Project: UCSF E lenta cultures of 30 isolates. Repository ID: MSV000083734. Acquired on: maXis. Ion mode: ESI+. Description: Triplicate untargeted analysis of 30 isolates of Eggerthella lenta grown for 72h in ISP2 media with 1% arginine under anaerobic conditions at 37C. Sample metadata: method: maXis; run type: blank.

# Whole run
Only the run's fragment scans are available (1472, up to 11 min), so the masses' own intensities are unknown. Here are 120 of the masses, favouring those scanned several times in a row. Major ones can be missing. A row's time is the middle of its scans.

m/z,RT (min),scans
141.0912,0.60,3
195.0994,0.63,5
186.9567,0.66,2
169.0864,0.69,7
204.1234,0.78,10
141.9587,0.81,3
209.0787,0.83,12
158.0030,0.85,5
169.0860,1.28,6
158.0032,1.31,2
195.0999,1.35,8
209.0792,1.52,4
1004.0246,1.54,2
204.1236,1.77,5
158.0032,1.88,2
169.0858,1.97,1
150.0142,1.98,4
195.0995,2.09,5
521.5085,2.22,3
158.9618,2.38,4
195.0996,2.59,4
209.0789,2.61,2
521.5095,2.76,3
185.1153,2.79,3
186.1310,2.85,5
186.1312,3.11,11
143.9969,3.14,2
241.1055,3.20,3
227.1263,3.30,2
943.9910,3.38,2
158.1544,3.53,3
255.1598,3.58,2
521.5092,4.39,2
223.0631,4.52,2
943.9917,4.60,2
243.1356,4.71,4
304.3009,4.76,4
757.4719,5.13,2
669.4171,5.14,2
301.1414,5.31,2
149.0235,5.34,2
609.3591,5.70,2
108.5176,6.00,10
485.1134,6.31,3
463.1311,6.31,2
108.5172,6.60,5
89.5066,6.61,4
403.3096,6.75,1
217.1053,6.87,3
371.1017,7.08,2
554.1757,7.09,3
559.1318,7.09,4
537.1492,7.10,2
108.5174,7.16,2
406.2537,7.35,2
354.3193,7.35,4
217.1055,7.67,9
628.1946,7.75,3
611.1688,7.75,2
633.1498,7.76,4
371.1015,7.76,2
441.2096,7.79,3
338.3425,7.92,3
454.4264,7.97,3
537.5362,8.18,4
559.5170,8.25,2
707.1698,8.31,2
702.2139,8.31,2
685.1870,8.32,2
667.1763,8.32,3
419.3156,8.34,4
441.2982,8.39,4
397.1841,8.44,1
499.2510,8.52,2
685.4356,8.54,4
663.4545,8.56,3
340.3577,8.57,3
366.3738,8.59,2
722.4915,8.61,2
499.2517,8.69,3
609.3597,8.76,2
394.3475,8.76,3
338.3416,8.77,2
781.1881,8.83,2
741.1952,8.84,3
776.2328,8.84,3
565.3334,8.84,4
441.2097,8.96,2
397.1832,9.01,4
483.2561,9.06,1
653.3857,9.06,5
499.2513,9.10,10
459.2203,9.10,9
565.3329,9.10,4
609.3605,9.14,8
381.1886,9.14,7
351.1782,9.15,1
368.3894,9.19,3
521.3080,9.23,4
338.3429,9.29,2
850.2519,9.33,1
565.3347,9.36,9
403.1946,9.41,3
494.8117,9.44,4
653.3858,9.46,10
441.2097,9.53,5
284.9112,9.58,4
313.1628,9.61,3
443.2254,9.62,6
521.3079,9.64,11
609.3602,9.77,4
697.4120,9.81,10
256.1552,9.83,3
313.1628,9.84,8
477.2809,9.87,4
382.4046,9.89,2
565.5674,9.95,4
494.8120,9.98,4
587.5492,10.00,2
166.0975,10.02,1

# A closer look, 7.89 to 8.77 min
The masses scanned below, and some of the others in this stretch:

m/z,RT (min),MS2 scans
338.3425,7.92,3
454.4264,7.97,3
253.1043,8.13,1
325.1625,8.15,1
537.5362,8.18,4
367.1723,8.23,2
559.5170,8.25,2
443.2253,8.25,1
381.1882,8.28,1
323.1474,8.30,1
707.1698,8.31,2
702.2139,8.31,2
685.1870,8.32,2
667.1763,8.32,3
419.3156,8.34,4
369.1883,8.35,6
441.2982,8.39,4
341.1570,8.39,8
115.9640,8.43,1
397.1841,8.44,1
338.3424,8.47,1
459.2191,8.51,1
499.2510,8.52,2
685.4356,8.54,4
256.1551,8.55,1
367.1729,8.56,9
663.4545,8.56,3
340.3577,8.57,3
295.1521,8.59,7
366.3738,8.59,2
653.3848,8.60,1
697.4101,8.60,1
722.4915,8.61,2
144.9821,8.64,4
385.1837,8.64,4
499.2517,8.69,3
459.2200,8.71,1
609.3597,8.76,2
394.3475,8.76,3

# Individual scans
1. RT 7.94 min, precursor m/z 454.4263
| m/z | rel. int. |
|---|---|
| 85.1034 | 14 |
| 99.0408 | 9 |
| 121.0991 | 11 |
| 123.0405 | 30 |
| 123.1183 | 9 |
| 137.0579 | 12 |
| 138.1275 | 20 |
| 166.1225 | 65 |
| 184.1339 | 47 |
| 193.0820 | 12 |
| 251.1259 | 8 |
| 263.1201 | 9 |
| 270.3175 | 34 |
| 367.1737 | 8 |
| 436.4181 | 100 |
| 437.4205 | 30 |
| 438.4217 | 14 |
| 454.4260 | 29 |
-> Composition C28H56NO3+; not identified further.
Peak formulas, by exact mass:
  138.1275 C9H16N+
  166.1225 C10H16NO+
  184.1339 C10H18NO2+
  270.3175 C18H40N+
  436.4181 C28H54NO2+
  454.4260 C28H56NO3+ (precursor)

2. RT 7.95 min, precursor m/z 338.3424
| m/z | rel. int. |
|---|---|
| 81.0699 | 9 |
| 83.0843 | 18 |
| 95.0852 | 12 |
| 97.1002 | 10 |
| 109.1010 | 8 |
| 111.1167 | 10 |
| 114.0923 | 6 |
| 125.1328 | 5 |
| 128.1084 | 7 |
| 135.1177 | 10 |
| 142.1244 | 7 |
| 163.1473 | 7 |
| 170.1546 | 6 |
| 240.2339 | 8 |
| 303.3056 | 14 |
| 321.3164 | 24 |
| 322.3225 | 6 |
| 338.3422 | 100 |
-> Likely formula C22H43NO ([M+H]+, ion C22H44NO+). Class: Fatty Acyls.
Peak formulas, by exact mass:
  81.0699 C6H9+
  95.0852 C7H11+
  109.1010 C8H13+
  111.1167 C8H15+
  114.0923 C6H12NO+
  125.1328 C9H17+
  135.1177 C10H15+
  170.1546 C10H20NO+
  240.2339 C15H30NO+
  303.3056 C22H39+
  321.3164 C22H41O+
  338.3422 C22H44NO+ (precursor)

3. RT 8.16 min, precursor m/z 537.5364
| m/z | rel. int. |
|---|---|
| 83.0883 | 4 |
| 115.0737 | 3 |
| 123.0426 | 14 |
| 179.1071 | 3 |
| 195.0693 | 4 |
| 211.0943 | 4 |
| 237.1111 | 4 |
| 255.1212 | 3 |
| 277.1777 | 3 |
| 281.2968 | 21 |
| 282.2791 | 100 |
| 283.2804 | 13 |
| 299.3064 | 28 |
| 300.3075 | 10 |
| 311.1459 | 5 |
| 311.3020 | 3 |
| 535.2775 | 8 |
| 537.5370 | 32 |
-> Likely formula C34H68N2O2 ([M+H]+, ion C34H69N2O2+). A better scan would help confirm this.
Peak formulas, by exact mass:
  281.2968 C18H37N2+
  282.2791 C18H36NO+
  299.3064 C18H39N2O+
  537.5370 C34H69N2O2+ (precursor)
Candidates for C34H68N2O2 [M+H]+, with the chance of each:
  N-[2-(hexadecanoylamino)ethyl]hexadecanamide, CCCCCCCCCCCCCCCC(=O)NCCNC(=O)CCCCCCCCCCCCCCC 16%
  2-hexyl-N-[2-(2-hexyldecanoylamino)ethyl]decanamide, CCCCCCCCC(CCCCCC)C(=O)NCCNC(=O)C(CCCCCC)CCCCCCCC 5%
  other 79%

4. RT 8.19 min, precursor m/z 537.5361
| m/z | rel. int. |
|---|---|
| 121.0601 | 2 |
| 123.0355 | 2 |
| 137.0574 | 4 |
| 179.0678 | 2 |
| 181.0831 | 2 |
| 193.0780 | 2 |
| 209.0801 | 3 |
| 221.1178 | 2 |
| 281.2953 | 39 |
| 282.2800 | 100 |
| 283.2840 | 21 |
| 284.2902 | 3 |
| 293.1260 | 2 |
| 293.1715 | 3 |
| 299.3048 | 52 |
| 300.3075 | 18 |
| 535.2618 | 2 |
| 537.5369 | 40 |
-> Likely formula C34H68N2O2 ([M+H]+, ion C34H69N2O2+). A better scan would help confirm this.
Peak formulas, by exact mass:
  281.2953 C18H37N2+
  282.2800 C18H36NO+
  299.3048 C18H39N2O+
  537.5369 C34H69N2O2+ (precursor)
Candidates for C34H68N2O2 [M+H]+, with the chance of each:
  N-[2-(hexadecanoylamino)ethyl]hexadecanamide, CCCCCCCCCCCCCCCC(=O)NCCNC(=O)CCCCCCCCCCCCCCC 28%
  2-hexyl-N-[2-(2-hexyldecanoylamino)ethyl]decanamide, CCCCCCCCC(CCCCCC)C(=O)NCCNC(=O)C(CCCCCC)CCCCCCCC 5%
  other 67%

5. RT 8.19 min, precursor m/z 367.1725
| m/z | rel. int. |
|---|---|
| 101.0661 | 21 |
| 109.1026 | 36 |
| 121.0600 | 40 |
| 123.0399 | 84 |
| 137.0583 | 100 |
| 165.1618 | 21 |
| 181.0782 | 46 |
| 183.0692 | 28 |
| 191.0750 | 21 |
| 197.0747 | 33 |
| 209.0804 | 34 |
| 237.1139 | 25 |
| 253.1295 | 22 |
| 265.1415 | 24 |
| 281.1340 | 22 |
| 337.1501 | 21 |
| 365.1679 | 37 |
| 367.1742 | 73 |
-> Tentative composition C17H28NaO7+. This spectrum alone may not be enough to confirm it. Some main peaks are unassigned, so the spectrum may be mixed.

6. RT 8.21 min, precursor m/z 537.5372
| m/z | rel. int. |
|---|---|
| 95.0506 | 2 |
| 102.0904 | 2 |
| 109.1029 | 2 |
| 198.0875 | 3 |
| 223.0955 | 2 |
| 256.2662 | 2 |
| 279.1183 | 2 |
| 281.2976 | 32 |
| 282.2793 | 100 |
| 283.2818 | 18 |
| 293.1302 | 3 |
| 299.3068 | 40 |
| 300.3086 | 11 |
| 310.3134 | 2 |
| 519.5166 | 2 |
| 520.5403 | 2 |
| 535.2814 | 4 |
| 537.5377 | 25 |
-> Likely formula C34H68N2O2 ([M+H]+, ion C34H69N2O2+). A better scan would help confirm this.
Peak formulas, by exact mass:
  282.2793 C18H36NO+
  299.3068 C18H39N2O+
  537.5377 C34H69N2O2+ (precursor)
Candidates for C34H68N2O2 [M+H]+, with the chance of each:
  N-[2-(hexadecanoylamino)ethyl]hexadecanamide, CCCCCCCCCCCCCCCC(=O)NCCNC(=O)CCCCCCCCCCCCCCC 28%
  2-hexyl-N-[2-(2-hexyldecanoylamino)ethyl]decanamide, CCCCCCCCC(CCCCCC)C(=O)NCCNC(=O)C(CCCCCC)CCCCCCCC 5%
  other 67%

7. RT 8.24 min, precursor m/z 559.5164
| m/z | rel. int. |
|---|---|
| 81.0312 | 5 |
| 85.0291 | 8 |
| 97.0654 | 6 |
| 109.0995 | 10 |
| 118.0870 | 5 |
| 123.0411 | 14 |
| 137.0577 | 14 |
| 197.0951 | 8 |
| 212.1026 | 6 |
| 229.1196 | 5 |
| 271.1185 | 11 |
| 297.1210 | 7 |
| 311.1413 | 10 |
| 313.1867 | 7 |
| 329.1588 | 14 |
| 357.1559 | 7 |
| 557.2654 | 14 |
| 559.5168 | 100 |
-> Appears at about the same time as scan 3, and the two masses fit one molecule, C34H68N2O2, as [M+H]+ there and [M+Na]+ here. The ion is then C34H68N2NaO2+.

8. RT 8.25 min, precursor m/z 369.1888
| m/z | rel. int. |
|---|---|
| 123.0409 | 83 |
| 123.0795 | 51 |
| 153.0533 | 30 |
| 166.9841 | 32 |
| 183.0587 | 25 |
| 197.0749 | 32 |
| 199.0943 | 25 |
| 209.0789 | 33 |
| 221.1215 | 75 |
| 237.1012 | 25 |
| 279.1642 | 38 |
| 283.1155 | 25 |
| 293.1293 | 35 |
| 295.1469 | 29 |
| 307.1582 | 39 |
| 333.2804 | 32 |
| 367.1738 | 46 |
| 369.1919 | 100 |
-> Tentative composition C19H29O7+. This spectrum alone may not be enough to confirm it. Some main peaks are unassigned, so the spectrum may be mixed.

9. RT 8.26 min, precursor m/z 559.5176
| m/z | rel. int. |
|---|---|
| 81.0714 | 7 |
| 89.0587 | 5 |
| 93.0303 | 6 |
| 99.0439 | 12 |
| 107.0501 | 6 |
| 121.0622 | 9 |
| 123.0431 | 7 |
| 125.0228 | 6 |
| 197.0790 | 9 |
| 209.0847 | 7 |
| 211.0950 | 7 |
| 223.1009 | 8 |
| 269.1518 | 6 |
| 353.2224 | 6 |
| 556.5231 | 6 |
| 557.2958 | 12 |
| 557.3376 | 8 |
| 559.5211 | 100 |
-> Comes out with scan 3, and together they fit one molecule, C34H68N2O2, as [M+H]+ there and [M+Na]+ here. So this ion is probably C34H68N2NaO2+.

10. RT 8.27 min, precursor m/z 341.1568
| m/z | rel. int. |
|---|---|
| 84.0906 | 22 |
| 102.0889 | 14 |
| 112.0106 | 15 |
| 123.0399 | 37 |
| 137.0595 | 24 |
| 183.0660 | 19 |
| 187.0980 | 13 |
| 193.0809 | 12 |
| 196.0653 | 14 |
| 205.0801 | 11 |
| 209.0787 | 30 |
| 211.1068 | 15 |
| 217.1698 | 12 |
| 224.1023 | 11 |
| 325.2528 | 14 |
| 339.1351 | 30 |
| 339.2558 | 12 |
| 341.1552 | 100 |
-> Tentative composition C15H26NaO7+. This spectrum alone may not be enough to confirm it. Some main peaks are unassigned, so the spectrum may be mixed.

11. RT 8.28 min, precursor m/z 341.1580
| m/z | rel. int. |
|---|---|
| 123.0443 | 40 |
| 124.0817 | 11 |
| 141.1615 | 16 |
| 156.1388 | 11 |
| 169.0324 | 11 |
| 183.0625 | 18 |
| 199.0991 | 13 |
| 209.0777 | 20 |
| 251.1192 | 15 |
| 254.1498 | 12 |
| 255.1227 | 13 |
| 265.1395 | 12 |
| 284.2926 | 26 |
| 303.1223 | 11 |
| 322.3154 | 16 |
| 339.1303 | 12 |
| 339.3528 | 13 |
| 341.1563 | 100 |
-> Tentative composition C15H26NaO7+. This spectrum alone may not be enough to confirm it.

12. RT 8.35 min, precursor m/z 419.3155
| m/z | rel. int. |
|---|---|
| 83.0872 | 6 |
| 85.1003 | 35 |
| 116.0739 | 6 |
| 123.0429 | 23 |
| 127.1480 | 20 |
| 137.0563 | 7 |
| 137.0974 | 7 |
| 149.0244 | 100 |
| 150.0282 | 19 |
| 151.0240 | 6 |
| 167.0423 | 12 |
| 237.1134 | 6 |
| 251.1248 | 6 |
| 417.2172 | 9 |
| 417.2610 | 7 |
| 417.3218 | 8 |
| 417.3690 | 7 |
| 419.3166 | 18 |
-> Composition C26H43O4+; not identified further. Class: Benzene and substituted derivatives.
Peak formulas, by exact mass:
  85.1003 C6H13+
  127.1480 C9H19+
  149.0244 C8H5O3+
  237.1134 C13H17O4+
  419.3166 C26H43O4+ (precursor)
Candidates for C26H42O4 [M+H]+, with the chance of each:
  Diisononyl phthalate, CC(C)CCCCCCOC(=O)c1ccccc1C(=O)OCCCCCCC(C)C 24%
  Dinonyl phthalate, CCCCCCCCCOC(=O)c1ccccc1C(=O)OCCCCCCCCC 3%
  other 73%

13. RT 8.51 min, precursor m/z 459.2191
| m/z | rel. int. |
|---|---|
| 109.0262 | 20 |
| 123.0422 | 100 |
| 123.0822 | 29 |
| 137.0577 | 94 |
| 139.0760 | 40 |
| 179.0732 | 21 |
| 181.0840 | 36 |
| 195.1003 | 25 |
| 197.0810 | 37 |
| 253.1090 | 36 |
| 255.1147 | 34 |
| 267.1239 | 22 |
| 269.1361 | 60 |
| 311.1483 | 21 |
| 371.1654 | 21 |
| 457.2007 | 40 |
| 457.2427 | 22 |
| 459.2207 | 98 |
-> No formula scored well. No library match.

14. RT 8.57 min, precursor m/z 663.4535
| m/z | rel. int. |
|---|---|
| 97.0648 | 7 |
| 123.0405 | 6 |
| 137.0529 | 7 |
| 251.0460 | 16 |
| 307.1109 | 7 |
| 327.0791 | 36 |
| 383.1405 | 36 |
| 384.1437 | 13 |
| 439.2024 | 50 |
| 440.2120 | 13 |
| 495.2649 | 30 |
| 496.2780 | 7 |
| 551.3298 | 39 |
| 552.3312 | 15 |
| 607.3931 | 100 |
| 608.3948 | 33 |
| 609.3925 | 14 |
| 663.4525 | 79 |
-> [M+H]+ of C42H63O4P. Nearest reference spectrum Tris(2,4-di-tert-butylphenyl)phosphate, CC(C)(C)c1ccc(OP(=O)(Oc2ccc(C(C)(C)C)cc2C(C)(C)C)Oc2ccc(C(C)(C)C)cc2C(C)(C)C)c(C(C)(C)C)c1; the fit is partial, so an isomer is as likely.
Peak formulas, by exact mass:
  383.1405 C22H24O4P+
  439.2024 C26H32O4P+
  440.2120 C26H33O4P+•
  495.2649 C30H40O4P+
  551.3298 C34H48O4P+
  607.3931 C38H56O4P+
  663.4525 C42H64O4P+ (precursor)

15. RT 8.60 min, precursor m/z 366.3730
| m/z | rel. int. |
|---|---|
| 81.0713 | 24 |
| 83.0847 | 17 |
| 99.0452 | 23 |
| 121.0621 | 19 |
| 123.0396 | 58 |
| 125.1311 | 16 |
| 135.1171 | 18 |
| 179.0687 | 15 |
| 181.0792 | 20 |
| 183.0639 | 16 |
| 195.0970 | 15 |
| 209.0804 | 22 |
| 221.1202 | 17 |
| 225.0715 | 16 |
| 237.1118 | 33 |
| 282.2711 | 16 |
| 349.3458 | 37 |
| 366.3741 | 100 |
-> Tentative composition C24H48NO+. A better scan would help confirm this. Some main peaks are unassigned, so the spectrum may be mixed.

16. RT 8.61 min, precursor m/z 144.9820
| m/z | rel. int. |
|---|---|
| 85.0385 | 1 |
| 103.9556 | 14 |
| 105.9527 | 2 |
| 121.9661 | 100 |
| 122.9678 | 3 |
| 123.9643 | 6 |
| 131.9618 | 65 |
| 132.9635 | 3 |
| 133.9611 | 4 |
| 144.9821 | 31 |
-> Reads as inorganic or metal-containing ion.

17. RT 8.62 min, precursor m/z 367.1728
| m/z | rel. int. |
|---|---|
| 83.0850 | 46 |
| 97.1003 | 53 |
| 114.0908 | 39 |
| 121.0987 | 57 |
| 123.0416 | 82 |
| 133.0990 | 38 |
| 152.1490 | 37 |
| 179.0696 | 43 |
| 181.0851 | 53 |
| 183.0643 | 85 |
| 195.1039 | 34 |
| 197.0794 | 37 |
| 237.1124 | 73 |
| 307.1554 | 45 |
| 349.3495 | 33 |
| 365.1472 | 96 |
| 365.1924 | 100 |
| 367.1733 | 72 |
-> Tentative composition C17H28NaO7+. This spectrum alone may not be enough to confirm it.

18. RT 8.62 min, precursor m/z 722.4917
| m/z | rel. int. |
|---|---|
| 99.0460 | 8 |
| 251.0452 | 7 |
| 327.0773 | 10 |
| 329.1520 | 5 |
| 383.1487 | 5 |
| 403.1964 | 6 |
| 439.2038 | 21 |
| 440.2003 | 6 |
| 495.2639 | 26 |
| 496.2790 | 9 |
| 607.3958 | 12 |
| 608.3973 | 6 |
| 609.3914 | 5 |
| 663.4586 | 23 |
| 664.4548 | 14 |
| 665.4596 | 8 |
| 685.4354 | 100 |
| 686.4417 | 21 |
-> Tentative composition C44H69NO5P+.

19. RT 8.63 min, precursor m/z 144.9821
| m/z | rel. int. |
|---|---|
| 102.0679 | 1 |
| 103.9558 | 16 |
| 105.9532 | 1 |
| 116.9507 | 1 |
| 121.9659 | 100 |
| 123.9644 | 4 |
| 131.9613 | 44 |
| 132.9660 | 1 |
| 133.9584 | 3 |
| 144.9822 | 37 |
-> Reads as inorganic or metal-containing ion.

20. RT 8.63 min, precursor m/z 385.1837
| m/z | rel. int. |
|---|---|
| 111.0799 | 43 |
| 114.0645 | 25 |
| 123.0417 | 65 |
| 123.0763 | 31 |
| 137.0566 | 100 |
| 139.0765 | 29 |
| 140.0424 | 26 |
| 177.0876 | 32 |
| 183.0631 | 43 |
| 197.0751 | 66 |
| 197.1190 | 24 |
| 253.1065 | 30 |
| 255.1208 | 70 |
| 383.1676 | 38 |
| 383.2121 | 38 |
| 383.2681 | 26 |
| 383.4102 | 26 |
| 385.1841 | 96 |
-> Tentative composition C19H29O8+. A better scan would help confirm this. Some main peaks are unassigned, so the spectrum may be mixed.

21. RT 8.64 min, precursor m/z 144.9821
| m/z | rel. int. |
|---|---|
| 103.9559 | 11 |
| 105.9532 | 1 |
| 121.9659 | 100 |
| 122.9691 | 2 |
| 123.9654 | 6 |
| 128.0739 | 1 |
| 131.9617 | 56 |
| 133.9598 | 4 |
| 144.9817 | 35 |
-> Reads as inorganic or metal-containing ion.

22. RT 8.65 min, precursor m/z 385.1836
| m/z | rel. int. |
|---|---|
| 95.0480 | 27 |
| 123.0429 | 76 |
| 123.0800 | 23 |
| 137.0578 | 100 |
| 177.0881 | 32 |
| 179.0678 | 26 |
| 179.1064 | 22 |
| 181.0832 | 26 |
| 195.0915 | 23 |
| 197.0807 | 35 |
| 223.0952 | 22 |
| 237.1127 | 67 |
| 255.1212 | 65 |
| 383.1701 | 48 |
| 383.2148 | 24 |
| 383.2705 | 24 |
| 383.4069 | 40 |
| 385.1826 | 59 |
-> No formula scored well. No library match.

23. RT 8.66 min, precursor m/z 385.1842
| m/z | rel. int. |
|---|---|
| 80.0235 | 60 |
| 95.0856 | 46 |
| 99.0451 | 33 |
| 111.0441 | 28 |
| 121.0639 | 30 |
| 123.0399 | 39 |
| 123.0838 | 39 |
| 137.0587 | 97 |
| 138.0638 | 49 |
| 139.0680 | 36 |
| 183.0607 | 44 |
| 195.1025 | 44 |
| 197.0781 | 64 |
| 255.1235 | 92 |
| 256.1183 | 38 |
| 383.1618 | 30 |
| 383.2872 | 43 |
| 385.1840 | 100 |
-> Tentative composition C19H29O8+. A better scan would help confirm this. Some main peaks are unassigned, so the spectrum may be mixed.

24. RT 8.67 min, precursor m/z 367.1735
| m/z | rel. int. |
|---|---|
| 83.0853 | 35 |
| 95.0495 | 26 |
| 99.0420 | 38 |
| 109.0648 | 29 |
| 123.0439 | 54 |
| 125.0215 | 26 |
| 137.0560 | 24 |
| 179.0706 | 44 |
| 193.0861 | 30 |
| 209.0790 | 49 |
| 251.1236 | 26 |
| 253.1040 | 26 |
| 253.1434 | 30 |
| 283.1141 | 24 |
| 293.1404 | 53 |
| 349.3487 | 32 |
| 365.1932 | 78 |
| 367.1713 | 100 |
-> Tentative composition C17H28NaO7+. This spectrum alone may not be enough to confirm it.
Peak formulas, by exact mass:
  83.0853 C6H11+
  95.0495 C6H7O+
  99.0420 C3H8NaO2+
  109.0648 C7H9O+
  123.0439 C7H7O2+
  125.0215 C4H6NaO3+
  179.0706 C10H11O3+
  193.0861 C11H13O3+
  209.0790 C9H14NaO4+
  253.1040 C11H18NaO5+
  253.1434 C14H21O4+
  283.1141 C12H20NaO6+
  293.1404 C16H21O5+
  367.1713 C17H28NaO7+ (precursor)

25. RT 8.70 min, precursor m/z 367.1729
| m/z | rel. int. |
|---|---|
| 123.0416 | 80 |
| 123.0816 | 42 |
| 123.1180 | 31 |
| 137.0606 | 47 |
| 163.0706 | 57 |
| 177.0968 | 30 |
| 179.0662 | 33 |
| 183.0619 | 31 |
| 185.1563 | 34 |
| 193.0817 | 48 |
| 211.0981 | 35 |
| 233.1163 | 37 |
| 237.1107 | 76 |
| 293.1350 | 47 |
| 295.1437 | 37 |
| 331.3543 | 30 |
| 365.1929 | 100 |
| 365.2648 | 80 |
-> By mass alone: 123.1180 C9H15+, 123.0816 C8H11O+. No formula scored well. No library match.

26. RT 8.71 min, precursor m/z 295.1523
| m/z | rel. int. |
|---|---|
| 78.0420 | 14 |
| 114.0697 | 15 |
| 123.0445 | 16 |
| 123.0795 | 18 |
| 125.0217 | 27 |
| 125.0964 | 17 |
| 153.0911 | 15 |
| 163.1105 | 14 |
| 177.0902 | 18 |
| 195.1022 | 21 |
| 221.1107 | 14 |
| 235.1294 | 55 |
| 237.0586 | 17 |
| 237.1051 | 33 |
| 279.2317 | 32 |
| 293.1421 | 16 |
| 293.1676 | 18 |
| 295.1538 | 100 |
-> Tentative composition C12H19N6O3+. This spectrum alone may not be enough to confirm it.
Peak formulas, by exact mass:
  123.0445 C7H7O2+
  123.0795 C6H9N3+•
  125.0964 C8H13O+
  163.1105 C9H13N3+•
  235.1294 C10H15N6O+
  295.1538 C12H19N6O3+ (precursor)
Candidates for C12H18N6O3 [M+H]+, with the chance of each:
  Puromycin aminonucleoside, CN(C)c1ncnc2c1ncn2C1OC(CO)C(N)C1O 44%
  CN(C)c1ncnc2c1ncn2C1OC(CO)C(O)C1N 3%
  other 53%

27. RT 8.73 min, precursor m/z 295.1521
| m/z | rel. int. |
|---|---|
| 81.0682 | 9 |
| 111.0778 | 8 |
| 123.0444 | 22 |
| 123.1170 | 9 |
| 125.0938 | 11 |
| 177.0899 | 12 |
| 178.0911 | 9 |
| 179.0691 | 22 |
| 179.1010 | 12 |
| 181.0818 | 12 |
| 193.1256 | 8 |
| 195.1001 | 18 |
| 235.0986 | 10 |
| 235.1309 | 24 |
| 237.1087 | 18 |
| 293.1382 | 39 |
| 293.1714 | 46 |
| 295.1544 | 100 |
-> Losses from the precursor: C2H4O2 to 235.1309. By mass alone: 123.1170 C9H15+. No formula scored well. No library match.

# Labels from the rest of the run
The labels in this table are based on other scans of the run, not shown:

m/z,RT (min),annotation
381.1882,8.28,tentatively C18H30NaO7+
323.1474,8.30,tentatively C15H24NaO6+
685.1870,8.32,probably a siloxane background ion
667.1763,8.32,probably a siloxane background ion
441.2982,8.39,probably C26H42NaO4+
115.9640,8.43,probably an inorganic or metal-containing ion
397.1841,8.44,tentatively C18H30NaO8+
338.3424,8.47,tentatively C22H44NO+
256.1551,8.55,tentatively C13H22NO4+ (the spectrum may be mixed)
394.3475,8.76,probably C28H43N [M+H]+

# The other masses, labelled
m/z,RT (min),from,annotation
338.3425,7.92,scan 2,probably C22H43NO [M+H]+
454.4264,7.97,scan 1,C28H56NO3+
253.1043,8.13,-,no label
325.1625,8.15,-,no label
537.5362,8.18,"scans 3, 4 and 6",probably C34H68N2O2 [M+H]+
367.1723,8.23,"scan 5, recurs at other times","tentatively C17H28NaO7+ (the spectrum may be mixed) (perhaps background, or a peak's tail)"
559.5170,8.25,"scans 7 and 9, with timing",probably [M+Na]+ of the molecule that gives 537.5362 (C34H68N2O2)
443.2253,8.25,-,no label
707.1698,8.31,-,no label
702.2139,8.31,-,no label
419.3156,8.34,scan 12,C26H43O4+
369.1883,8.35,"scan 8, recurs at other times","tentatively C19H29O7+ (the spectrum may be mixed) (perhaps background, or a peak's tail)"
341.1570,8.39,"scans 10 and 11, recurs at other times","tentatively C15H26NaO7+ (the spectrum may be mixed) (perhaps background, or a peak's tail)"
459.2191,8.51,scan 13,no label
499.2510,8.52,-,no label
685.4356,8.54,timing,"probably [M+Na]+ of the molecule that gives 663.4545 (tentatively Tris(2,4-di-tert-butylphenyl)phosphate or an isomer), usually a lab contaminant"
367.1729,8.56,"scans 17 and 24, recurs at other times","tentatively C17H28NaO7+ (perhaps background, or a peak's tail)"
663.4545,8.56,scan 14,"tentatively Tris(2,4-di-tert-butylphenyl)phosphate or an isomer, C42H63O4P [M+H]+, usually a lab contaminant"
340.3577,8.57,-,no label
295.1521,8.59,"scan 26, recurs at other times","tentatively C12H19N6O3+ (perhaps background, or a peak's tail)"
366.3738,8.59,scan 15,tentatively C24H48NO+ (the spectrum may be mixed)
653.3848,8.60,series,"likely an ethoxylated polymer, one of a series 44.026 Da apart in neutral mass"
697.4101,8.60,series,"likely an ethoxylated polymer, one of a series 44.026 Da apart in neutral mass"
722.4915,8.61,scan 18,tentatively C44H69NO5P+
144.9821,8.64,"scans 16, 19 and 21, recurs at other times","probably an inorganic or metal-containing ion (perhaps background, or a peak's tail)"
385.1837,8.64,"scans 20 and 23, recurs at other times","tentatively C19H29O8+ (the spectrum may be mixed) (perhaps background, or a peak's tail)"
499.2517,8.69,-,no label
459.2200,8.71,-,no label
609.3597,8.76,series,"likely an ethoxylated polymer, one of a series 44.026 Da apart in neutral mass"

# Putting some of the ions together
- At 8.18 min, 2 masses probably come from one molecule, C34H68N2O2: 537.5362 [M+H]+ and 559.5170 [M+Na]+.
- At 8.56 min, 2 masses probably come from one molecule, tentatively Tris(2,4-di-tert-butylphenyl)phosphate or an isomer (C42H63O4P), usually a lab contaminant: 663.4545 [M+H]+ and 685.4356 [M+Na]+.